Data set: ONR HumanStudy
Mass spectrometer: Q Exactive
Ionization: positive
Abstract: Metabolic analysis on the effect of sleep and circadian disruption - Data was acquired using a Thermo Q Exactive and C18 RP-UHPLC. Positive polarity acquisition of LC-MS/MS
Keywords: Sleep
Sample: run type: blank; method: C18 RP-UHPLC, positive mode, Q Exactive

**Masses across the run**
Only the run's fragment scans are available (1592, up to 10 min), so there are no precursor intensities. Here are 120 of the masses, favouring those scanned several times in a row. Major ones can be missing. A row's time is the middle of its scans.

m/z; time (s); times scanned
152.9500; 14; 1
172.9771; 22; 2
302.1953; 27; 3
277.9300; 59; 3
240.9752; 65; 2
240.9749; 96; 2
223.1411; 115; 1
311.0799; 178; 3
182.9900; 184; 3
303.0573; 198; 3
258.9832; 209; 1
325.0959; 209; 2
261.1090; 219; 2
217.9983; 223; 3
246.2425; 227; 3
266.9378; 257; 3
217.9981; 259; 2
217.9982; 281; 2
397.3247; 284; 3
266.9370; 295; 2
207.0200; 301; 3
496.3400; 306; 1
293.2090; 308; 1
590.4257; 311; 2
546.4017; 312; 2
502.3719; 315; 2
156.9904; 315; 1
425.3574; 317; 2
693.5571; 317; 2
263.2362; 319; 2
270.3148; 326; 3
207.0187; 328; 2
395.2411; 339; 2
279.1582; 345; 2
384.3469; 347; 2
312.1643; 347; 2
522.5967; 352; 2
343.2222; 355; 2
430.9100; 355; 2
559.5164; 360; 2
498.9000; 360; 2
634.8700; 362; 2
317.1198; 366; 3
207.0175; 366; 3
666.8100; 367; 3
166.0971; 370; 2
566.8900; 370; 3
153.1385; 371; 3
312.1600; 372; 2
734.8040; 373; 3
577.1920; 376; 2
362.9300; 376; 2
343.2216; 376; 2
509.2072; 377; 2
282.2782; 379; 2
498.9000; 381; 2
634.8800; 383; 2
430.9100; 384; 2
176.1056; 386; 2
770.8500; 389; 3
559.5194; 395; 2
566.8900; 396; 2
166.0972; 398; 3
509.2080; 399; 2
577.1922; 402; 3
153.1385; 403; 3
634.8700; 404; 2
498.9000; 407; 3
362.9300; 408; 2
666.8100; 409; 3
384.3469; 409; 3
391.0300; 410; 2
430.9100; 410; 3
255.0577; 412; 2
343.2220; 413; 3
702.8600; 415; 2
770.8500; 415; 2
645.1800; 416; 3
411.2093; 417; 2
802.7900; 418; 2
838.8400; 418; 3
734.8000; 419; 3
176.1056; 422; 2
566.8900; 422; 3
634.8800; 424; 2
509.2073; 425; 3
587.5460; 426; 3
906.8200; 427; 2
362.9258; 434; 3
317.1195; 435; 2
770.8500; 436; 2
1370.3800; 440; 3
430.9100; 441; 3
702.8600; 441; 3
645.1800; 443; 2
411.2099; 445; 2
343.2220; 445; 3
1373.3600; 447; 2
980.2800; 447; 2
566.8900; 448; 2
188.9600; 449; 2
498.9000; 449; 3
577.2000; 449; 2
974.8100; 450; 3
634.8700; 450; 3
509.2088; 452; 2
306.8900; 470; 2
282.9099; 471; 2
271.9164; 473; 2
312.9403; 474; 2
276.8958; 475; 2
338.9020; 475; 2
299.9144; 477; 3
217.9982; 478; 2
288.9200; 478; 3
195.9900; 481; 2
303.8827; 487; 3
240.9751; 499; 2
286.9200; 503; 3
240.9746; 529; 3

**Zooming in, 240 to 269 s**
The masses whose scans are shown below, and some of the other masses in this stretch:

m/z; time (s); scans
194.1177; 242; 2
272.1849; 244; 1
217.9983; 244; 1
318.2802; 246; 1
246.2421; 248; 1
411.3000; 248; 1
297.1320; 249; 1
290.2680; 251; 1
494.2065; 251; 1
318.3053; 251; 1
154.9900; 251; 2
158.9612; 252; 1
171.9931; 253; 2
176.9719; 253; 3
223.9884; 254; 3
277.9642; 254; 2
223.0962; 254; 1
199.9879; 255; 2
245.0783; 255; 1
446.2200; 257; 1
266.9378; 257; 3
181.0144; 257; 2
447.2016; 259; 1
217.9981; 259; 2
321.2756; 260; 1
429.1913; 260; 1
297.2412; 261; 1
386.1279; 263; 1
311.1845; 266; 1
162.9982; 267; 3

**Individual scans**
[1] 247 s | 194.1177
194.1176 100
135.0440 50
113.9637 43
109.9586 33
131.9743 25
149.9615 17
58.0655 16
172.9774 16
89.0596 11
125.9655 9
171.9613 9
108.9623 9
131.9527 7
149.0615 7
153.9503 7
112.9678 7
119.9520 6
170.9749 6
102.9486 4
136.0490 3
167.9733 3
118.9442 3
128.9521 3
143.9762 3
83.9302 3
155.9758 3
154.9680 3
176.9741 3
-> Tentative composition C11H16NO2+.

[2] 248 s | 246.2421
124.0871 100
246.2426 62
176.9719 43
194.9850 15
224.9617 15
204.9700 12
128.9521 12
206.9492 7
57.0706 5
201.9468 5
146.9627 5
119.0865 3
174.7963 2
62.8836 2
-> Tentative composition C14H32NO2+. This scan alone may not settle the call.

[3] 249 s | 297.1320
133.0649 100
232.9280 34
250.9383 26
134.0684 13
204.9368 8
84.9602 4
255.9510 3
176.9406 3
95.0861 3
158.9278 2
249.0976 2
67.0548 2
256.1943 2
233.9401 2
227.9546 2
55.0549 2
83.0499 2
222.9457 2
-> Ion C15H21O6+, likely [M+H]+ of C15H20O6; structure open.
Peak assignments: m/z 133.0649 C9H9O+ (C6H12O5 lost)

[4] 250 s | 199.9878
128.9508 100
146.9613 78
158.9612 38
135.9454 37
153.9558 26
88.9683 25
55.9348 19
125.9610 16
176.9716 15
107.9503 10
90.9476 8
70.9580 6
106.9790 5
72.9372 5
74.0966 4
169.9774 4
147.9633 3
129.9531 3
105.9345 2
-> Likely inorganic or metal-containing ion.

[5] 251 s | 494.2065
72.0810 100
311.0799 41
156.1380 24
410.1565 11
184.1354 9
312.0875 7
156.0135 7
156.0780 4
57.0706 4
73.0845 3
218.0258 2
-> Tentative composition C22H32N5O6S+.
Chance of each structure for C22H31N5O6S [M+H]+: COc1cc(NS(=O)(=O)c2ccc(NC(=O)C(NC(=O)CC(C)C)C(C)C)cc2)nc(OC)n1 (in silico) (0.16) | other (0.84)
Peak assignments: m/z 72.0810 C4H10N+ | m/z 156.1380 C9H18NO+ | m/z 311.0799 C12H15N4O4S+ (C10H17NO2 lost)

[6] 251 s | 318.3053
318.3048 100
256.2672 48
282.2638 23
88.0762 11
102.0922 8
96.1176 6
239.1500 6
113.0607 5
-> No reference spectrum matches. No confident formula.

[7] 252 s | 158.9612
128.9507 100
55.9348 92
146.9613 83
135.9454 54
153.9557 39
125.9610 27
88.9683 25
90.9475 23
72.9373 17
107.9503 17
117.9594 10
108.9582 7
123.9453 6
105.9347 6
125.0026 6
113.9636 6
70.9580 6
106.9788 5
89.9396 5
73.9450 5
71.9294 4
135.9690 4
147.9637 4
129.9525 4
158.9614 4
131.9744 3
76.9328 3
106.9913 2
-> Likely inorganic or metal-containing ion.

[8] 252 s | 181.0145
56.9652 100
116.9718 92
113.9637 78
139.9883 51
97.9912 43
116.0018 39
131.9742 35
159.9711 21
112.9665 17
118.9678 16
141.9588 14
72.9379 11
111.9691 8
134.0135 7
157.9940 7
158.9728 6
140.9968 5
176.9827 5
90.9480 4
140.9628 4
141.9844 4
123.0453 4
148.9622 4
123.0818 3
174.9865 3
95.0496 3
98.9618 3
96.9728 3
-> Likely inorganic or metal-containing ion.

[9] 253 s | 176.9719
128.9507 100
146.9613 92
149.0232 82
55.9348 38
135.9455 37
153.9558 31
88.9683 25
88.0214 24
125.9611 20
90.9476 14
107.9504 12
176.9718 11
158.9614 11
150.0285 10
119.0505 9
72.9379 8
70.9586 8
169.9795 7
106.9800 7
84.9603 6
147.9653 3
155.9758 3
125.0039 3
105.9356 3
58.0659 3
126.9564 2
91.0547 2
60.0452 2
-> Likely inorganic or metal-containing ion.

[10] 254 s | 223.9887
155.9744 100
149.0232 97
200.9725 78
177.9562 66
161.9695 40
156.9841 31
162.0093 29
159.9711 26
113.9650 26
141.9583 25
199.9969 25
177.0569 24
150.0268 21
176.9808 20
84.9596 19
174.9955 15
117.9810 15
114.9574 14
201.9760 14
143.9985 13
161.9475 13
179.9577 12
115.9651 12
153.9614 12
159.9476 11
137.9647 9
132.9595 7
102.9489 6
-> Likely inorganic or metal-containing ion.

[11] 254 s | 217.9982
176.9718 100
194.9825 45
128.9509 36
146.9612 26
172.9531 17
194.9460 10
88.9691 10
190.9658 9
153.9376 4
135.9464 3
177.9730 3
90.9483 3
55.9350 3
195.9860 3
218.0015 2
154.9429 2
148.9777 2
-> Likely inorganic or metal-containing ion.

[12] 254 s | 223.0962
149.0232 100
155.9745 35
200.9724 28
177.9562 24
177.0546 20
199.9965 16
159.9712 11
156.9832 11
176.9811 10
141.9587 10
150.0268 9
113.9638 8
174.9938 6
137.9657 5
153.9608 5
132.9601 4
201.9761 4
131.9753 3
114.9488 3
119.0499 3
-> Best structure, with high confidence: Diethyl phthalate, CCOC(=O)c1ccccc1C(=O)OCC (C12H14O4, [M+H]+). Some main peaks are unassigned, so the spectrum may be mixed.

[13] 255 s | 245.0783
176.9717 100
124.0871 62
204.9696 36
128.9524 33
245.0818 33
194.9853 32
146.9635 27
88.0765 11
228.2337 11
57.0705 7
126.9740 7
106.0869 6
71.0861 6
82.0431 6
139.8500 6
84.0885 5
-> Elutes with scan 12, and together they fit one molecule, C12H14O4, as [M+H]+ there and [M+Na]+ here. That would make the ion C12H14NaO4+.

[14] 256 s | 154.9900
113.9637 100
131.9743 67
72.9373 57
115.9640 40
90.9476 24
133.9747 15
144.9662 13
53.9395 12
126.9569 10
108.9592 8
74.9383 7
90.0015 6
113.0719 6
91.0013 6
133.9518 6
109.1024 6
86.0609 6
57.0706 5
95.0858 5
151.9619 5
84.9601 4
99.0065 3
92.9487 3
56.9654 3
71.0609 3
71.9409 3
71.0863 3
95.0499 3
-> Likely inorganic or metal-containing ion.

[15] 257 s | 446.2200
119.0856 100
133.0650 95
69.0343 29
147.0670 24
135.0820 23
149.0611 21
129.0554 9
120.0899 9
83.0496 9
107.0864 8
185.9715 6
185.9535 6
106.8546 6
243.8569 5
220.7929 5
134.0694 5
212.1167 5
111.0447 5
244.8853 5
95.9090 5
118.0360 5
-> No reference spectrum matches. No confident formula.

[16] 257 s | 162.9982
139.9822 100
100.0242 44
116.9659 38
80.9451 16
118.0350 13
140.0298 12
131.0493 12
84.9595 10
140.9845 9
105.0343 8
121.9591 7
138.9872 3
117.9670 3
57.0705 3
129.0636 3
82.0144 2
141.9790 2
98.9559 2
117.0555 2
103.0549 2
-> Likely inorganic or metal-containing ion.

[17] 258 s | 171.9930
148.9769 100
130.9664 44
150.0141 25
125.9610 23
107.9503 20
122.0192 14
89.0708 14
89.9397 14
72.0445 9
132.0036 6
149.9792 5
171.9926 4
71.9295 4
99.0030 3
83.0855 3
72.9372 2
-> Likely inorganic or metal-containing ion.

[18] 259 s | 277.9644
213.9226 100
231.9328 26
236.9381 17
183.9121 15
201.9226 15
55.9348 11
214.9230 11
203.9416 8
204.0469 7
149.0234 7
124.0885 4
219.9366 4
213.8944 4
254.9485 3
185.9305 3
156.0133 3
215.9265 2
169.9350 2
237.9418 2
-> Likely inorganic or metal-containing ion.

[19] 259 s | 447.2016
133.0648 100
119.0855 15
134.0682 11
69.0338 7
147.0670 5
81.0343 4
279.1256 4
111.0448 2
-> Ion C24H31O8+, likely [M+H]+ of C24H30O8; structure open. Class: Benzene and substituted derivatives.
Peak assignments: m/z 69.0338 C4H5O+ | m/z 81.0343 C5H5O+ | m/z 119.0855 C9H11+ | m/z 133.0648 C9H9O+

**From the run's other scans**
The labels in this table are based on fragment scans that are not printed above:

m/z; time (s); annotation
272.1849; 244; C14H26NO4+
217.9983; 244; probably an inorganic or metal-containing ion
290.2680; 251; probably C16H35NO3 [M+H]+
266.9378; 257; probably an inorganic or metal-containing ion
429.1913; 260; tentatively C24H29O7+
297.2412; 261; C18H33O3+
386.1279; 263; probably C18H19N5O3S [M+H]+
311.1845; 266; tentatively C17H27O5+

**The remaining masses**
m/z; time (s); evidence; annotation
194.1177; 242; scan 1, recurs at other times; tentatively C11H16NO2+ (perhaps background, or a peak's tail)
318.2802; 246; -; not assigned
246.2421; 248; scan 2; tentatively C14H32NO2+
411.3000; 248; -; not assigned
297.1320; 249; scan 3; probably C15H20O6 [M+H]+
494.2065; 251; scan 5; tentatively C22H32N5O6S+
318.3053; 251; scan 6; not assigned
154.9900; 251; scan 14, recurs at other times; probably an inorganic or metal-containing ion (perhaps background, or a peak's tail)
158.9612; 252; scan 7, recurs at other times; probably an inorganic or metal-containing ion (perhaps background, or a peak's tail)
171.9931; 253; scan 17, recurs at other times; probably an inorganic or metal-containing ion (perhaps background, or a peak's tail)
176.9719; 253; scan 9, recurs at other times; probably an inorganic or metal-containing ion (perhaps background, or a peak's tail)
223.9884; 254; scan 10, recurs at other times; probably an inorganic or metal-containing ion (perhaps background, or a peak's tail)
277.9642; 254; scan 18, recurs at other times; probably an inorganic or metal-containing ion (perhaps background, or a peak's tail)
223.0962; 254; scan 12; likely Diethyl phthalate, C12H14O4 [M+H]+ (the spectrum may be mixed), usually a lab contaminant
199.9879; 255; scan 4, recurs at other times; probably an inorganic or metal-containing ion (perhaps background, or a peak's tail)
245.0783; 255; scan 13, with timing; probably [M+Na]+ of the molecule that gives 223.0962 (likely Diethyl phthalate), usually a lab contaminant
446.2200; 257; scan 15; not assigned
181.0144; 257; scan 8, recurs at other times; probably an inorganic or metal-containing ion (perhaps background, or a peak's tail)
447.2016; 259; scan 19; probably C24H30O8 [M+H]+
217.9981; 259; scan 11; probably an inorganic or metal-containing ion
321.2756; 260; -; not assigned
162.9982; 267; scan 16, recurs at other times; probably an inorganic or metal-containing ion (perhaps background, or a peak's tail)

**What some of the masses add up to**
- At 254 s, 2 masses probably come from one molecule, likely Diethyl phthalate (C12H14O4), usually a lab contaminant: 223.0962 [M+H]+ and 245.0783 [M+Na]+.